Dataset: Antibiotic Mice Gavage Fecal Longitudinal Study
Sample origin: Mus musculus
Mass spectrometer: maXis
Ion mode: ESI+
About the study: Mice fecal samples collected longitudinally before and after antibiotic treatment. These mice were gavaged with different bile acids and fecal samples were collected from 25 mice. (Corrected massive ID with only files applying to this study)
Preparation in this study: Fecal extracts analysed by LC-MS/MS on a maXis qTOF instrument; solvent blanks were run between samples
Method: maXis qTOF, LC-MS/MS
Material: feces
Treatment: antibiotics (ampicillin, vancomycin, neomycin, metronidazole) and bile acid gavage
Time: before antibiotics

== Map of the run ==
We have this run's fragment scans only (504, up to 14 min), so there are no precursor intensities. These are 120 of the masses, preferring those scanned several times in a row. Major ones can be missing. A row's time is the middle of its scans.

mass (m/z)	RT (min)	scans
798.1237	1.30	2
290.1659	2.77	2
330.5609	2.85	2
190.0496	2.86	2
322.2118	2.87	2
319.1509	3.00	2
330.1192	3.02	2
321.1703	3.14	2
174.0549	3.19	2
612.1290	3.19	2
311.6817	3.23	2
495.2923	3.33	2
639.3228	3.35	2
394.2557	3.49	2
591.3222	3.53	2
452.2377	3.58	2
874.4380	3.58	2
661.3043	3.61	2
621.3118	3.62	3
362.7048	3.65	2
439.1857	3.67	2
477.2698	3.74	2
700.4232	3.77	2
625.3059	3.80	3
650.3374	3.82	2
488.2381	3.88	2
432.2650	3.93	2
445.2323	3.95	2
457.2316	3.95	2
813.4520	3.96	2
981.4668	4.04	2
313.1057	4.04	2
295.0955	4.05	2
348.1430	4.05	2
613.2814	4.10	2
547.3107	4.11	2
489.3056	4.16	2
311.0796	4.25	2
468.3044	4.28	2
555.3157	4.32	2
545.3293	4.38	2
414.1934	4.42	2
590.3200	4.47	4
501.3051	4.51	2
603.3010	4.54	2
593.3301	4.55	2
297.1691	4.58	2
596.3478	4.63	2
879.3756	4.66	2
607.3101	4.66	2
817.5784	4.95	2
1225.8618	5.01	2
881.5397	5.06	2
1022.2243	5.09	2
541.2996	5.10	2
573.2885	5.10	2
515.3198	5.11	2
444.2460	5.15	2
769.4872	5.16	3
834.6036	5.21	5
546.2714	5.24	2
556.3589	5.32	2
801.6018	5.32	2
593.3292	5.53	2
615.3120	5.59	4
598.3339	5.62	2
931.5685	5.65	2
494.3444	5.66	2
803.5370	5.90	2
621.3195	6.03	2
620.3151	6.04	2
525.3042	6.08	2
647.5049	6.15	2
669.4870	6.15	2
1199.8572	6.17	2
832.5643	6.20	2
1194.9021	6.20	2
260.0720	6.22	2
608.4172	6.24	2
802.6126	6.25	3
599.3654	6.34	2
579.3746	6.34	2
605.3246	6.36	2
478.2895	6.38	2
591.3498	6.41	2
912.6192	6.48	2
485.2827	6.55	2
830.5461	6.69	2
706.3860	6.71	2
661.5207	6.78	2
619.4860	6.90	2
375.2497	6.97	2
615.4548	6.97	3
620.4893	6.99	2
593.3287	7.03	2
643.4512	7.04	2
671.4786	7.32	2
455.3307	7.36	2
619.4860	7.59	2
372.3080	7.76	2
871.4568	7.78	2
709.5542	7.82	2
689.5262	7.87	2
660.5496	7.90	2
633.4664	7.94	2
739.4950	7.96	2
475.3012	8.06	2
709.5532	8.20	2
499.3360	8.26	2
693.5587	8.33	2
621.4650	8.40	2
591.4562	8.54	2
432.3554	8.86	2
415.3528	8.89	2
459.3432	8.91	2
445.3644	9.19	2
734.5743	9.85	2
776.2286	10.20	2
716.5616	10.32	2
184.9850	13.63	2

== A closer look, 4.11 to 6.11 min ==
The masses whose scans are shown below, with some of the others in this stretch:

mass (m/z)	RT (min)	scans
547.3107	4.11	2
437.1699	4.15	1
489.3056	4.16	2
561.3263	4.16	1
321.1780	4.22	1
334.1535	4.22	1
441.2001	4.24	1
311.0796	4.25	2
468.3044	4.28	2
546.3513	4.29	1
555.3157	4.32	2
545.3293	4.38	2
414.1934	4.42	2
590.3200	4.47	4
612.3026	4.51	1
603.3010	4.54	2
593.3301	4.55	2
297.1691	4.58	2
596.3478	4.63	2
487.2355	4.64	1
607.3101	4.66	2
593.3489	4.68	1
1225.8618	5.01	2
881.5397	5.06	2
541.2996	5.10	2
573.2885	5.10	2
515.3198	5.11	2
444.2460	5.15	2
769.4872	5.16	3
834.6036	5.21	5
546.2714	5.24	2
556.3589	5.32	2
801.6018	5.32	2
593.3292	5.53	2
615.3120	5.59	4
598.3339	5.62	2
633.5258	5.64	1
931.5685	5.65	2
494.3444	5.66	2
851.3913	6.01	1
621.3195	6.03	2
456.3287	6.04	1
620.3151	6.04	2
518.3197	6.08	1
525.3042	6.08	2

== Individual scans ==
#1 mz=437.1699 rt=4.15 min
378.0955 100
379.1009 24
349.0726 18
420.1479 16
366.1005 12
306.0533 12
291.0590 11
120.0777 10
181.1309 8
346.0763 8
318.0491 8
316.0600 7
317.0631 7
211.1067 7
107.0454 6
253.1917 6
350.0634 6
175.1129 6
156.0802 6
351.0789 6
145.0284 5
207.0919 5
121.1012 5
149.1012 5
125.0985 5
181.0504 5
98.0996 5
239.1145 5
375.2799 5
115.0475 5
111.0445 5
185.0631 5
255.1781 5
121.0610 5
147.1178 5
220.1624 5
Losses from the precursor: C3H9N to 378.0955. Fragments with one fitting formula: 156.0802 C11H10N+, 121.1012 C9H13+.

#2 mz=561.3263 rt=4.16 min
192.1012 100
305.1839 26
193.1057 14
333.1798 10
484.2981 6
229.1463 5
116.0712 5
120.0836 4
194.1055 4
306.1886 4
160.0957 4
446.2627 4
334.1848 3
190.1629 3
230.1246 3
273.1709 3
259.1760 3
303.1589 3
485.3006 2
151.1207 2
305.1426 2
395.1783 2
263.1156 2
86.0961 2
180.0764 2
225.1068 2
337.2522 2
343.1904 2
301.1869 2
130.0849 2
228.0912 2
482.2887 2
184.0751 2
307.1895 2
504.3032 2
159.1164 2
C29H45N4O7+; most likely C29H44N4O7 as [M+H]+. No structure assigned. Estimated probability 0.89.
Fragment ions: 116.0712 C5H10NO2+ | 192.1012 C11H14NO2+ | 305.1839 C17H25N2O3+ | 333.1798 C18H25N2O4+ | 484.2981 C24H42N3O7+ (loss of C5H3N)

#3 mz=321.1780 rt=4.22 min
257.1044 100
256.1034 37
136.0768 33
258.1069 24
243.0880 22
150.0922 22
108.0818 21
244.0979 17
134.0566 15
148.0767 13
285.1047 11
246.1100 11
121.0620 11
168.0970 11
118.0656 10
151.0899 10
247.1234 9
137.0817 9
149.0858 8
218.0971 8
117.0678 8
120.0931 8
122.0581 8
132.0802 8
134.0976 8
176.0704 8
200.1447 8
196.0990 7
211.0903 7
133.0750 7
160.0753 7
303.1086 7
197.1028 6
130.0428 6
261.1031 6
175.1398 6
Fragments with one fitting formula: 118.0656 C8H8N+.

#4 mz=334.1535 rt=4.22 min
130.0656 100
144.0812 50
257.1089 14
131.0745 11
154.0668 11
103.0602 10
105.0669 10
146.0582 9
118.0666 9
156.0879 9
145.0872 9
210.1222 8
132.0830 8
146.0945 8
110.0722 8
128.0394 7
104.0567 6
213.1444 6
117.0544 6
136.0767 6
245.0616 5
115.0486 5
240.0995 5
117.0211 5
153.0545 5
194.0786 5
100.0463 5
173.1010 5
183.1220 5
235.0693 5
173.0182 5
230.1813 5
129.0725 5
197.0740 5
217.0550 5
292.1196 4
C20H20N3O2+; most likely C20H19N3O2 as [M+H]+. No structure assigned. Estimated probability 0.90.
Fragment ions: 130.0656 C9H8N+ | 144.0812 C10H10N+

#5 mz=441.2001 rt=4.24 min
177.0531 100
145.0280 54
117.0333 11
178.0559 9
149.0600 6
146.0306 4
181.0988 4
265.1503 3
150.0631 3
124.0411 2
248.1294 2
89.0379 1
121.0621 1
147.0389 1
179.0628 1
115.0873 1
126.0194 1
Best structure, with high confidence: Diferuloyl putrescine, COc1cc(C=CC(=O)NCCCCNC(=O)C=Cc2ccc(O)c(OC)c2)ccc1O (C24H28N2O6, [M+H]+).

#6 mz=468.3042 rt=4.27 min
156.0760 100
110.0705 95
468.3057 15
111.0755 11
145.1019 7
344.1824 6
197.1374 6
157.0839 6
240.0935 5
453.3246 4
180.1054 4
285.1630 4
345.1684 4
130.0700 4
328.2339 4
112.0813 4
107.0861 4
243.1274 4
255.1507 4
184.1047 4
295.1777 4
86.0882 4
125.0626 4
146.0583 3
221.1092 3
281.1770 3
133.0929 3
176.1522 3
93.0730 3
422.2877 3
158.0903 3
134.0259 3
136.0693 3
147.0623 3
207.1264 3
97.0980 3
C24H42N3O6+; most likely C24H41N3O6 as [M+H]+. No structure assigned. A better scan would help confirm this. Estimated probability 0.71.
Chance of each structure for C24H41N3O6 [M+H]+: CCCCCCCCC1OOC(CCCCCCCC(=O)NC(Cc2cnc[nH]2)C(=O)O)O1 (in silico) 0.13 | other 0.87
Fragment ions: 110.0705 C5H8N3+ | 145.1019 C11H13+ | 156.0760 C6H10N3O2+ | 344.1824 C15H26N3O6+ | 468.3057 C24H42N3O6+ precursor

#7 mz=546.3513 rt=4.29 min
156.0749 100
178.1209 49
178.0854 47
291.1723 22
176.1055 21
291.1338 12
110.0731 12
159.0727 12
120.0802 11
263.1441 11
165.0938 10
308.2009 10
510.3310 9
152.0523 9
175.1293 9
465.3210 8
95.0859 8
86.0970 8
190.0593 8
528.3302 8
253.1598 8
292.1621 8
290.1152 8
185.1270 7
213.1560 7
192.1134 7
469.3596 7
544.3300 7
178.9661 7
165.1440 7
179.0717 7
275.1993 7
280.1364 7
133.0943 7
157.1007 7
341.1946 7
Tentative composition C28H49N3NaO6+. Estimated probability 0.53.
Fragment ions: 86.0970 C5H12N+ | 95.0859 C7H11+ | 120.0802 C8H10N+ | 156.0749 C4H11N3NaO2+ | 157.1007 C12H13+ | 178.0854 C10H12NO2+ | 178.1209 C9H17NNaO+ | 185.1270 C9H17N2O2+ | 190.0593 C7H9N3NaO2+ | 192.1134 C10H14N3O+ | 213.1560 C9H22N2NaO2+ | 253.1598 C18H21O+ | 263.1441 C19H19O+ | 292.1621 C13H23N3NaO3+ | 465.3210 C27H45O6+ (loss of CH4N3Na)

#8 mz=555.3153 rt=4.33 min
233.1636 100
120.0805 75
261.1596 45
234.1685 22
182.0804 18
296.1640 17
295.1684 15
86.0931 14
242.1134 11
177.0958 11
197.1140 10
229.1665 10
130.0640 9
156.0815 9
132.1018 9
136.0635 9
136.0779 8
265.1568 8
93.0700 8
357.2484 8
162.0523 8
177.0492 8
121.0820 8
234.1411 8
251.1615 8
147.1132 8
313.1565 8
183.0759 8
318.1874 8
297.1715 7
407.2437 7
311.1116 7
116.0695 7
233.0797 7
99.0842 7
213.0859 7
Tentative composition C30H43N4O6+. Estimated probability 0.56.
Fragment ions: 93.0700 C7H9+ | 116.0695 C5H10NO2+ | 120.0805 C8H10N+ | 130.0640 C9H8N+ | 132.1018 C6H14NO2+ | 147.1132 C6H15N2O2+ | 156.0815 C11H10N+ | 177.0492 C5H9N2O5+ | 182.0804 C9H12NO3+ | 183.0759 C8H11N2O3+ | 197.1140 C6H17N2O5+ | 213.0859 C9H13N2O4+ | 229.1665 C10H21N4O2+ | 233.0797 C13H13O4+ | 233.1636 C14H21N2O+ | 242.1134 C10H16N3O4+ | 261.1596 C15H21N2O2+ | 295.1684 C20H23O2+ | 296.1640 C19H22NO2+ | 297.1715 C17H21N4O+ | 311.1116 C16H15N4O3+ | 357.2484 C17H33N4O4+

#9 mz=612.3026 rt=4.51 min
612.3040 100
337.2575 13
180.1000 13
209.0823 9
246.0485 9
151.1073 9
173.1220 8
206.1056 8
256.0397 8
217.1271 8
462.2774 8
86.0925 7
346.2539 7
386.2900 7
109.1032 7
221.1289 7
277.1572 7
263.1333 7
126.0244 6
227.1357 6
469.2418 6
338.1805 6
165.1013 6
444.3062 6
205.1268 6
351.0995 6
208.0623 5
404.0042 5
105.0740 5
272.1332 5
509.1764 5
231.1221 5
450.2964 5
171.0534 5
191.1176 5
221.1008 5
Tentative composition C34H43N3NaO6+. Another ion of the same compound would help confirm this. Estimated probability 0.69.
Fragment ions: 151.1073 C5H15N2O3+ | 165.1013 C9H13N2O+ | 171.0534 C8H8N2NaO+ | 180.1000 C8H15NNaO2+ | 191.1176 C11H15N2O+ | 208.0623 C13H8N2O+• | 209.0823 C14H11NO+• | 221.1008 C9H17O6+ | 227.1357 C9H20N2NaO3+ | 231.1221 C11H19O5+ | 246.0485 C9H9N3NaO4+ | 346.2539 C25H32N+ | 351.0995 C22H16NaO3+ | 469.2418 C25H36NNaO6+• | 612.3040 C34H43N3NaO6+ precursor

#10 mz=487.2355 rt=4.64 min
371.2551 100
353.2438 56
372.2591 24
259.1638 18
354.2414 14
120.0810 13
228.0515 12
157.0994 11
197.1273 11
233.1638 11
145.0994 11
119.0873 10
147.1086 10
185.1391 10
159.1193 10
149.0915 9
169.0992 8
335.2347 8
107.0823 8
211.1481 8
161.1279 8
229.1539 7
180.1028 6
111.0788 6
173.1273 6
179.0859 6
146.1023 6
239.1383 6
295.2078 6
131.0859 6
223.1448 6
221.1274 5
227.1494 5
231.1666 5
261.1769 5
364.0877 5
Fragments with one fitting formula: 149.0915 C5H13N2O3+, 131.0859 C10H11+, 120.0810 C8H10N+.

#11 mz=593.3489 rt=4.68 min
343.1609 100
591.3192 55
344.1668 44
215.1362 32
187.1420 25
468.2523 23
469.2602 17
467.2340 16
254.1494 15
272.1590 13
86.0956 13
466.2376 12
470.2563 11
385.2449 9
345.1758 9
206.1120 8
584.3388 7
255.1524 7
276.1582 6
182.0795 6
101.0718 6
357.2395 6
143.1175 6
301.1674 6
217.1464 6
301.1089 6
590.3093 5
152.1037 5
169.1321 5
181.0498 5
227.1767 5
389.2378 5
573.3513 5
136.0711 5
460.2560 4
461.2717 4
Fragments with one fitting formula: 101.0718 C4H9N2O+, 86.0956 C5H12N+.

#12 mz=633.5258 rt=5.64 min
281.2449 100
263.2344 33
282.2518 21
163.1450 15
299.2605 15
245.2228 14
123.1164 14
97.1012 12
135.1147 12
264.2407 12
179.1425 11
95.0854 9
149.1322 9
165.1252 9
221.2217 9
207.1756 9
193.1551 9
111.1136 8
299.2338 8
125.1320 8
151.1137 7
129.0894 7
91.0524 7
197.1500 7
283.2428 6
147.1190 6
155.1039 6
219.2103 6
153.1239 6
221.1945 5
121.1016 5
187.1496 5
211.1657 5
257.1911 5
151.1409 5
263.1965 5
Fragments with one fitting formula: 149.1322 C11H17+, 125.1320 C9H17+, 123.1164 C9H15+, 121.1016 C9H13+, 97.1012 C7H13+, 95.0854 C7H11+.

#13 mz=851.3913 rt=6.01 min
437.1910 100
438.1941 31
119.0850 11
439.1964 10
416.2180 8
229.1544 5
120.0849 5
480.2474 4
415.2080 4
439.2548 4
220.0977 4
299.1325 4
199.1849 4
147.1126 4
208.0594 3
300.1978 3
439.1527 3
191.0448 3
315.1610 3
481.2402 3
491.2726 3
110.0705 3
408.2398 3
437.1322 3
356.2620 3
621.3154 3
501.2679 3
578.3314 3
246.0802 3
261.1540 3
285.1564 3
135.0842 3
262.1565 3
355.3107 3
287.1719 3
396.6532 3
Tentative composition C48H60NaO12+. A better scan would help confirm this. Estimated probability 0.77.
Fragment ions: 119.0850 C9H11+ | 415.2080 C22H32NaO6+ | 439.2548 C20H39O10+

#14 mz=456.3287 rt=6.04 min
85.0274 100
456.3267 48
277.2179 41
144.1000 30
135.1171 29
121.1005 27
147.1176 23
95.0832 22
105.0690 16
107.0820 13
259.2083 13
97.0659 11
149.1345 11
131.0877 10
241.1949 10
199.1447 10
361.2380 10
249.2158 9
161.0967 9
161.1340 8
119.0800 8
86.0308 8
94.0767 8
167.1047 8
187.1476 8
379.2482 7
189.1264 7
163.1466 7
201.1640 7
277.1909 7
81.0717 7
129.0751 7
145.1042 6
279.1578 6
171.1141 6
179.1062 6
Tentative composition C25H46NO6+. A better scan would help confirm this. Estimated probability 0.77.
Fragment ions: 85.0274 C4H5O2+ | 105.0690 C8H9+ | 121.1005 C9H13+ | 135.1171 C10H15+ | 147.1176 C11H15+ | 161.0967 C11H13O+ | 179.1062 C11H15O2+ | 187.1476 C14H19+ | 189.1264 C13H17O+ | 201.1640 C15H21+ | 241.1949 C18H25+ | 361.2380 C22H33O4+ | 379.2482 C22H35O5+ | 456.3267 C25H46NO6+ precursor

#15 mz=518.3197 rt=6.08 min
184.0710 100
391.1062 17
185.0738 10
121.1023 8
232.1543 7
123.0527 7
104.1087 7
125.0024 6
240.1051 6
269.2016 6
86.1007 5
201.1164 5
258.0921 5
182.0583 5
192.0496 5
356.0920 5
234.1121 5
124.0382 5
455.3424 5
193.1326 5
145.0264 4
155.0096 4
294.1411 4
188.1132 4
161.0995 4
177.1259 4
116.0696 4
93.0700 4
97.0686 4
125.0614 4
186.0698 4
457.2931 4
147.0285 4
Ion formula C26H49NO7P+; adduct and structure open. A better scan would help confirm this.

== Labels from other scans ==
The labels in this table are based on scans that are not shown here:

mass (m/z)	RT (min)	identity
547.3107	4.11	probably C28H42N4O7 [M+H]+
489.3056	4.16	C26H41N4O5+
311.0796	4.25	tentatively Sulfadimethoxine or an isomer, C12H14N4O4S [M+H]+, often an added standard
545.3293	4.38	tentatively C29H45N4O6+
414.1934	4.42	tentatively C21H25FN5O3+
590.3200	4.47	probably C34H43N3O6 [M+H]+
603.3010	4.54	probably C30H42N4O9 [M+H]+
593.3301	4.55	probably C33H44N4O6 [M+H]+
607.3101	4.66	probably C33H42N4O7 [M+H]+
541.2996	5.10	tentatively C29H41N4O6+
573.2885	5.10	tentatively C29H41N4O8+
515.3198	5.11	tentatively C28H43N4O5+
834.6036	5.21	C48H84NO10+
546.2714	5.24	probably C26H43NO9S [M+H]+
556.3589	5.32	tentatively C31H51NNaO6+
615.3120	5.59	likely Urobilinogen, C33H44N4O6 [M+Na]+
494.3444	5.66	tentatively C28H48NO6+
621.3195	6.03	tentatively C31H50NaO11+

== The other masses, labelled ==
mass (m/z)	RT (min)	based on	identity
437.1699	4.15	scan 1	unknown
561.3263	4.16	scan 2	probably C29H44N4O7 [M+H]+
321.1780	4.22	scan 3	unknown
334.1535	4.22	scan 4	probably C20H19N3O2 [M+H]+
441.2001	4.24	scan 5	likely Diferuloyl putrescine, C24H28N2O6 [M+H]+
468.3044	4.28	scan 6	probably C24H41N3O6 [M+H]+
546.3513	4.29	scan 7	tentatively C28H49N3NaO6+
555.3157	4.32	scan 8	tentatively C30H43N4O6+
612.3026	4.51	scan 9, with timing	probably [M+Na]+ of the molecule that gives 590.3200 (C34H43N3O6)
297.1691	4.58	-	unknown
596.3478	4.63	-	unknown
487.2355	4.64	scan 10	unknown
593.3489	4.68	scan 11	unknown
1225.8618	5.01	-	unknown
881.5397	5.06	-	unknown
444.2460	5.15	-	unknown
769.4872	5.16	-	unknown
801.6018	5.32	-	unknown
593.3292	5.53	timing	probably [M+H]+ of the molecule that gives 615.3120 (likely Urobilinogen)
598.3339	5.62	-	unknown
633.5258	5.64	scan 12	unknown
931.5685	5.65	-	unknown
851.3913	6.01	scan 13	tentatively C48H60NaO12+
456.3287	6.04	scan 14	tentatively C25H46NO6+
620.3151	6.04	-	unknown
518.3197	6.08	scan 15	probably C26H49NO7P+
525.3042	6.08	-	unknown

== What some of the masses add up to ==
- At 4.47 min, 2 masses probably come from one molecule, C34H43N3O6: 590.3200 [M+H]+ and 612.3026 [M+Na]+.
- At 5.59 min, 2 masses probably come from one molecule, likely Urobilinogen (C33H44N4O6): 615.3120 [M+Na]+ and 593.3292 [M+H]+.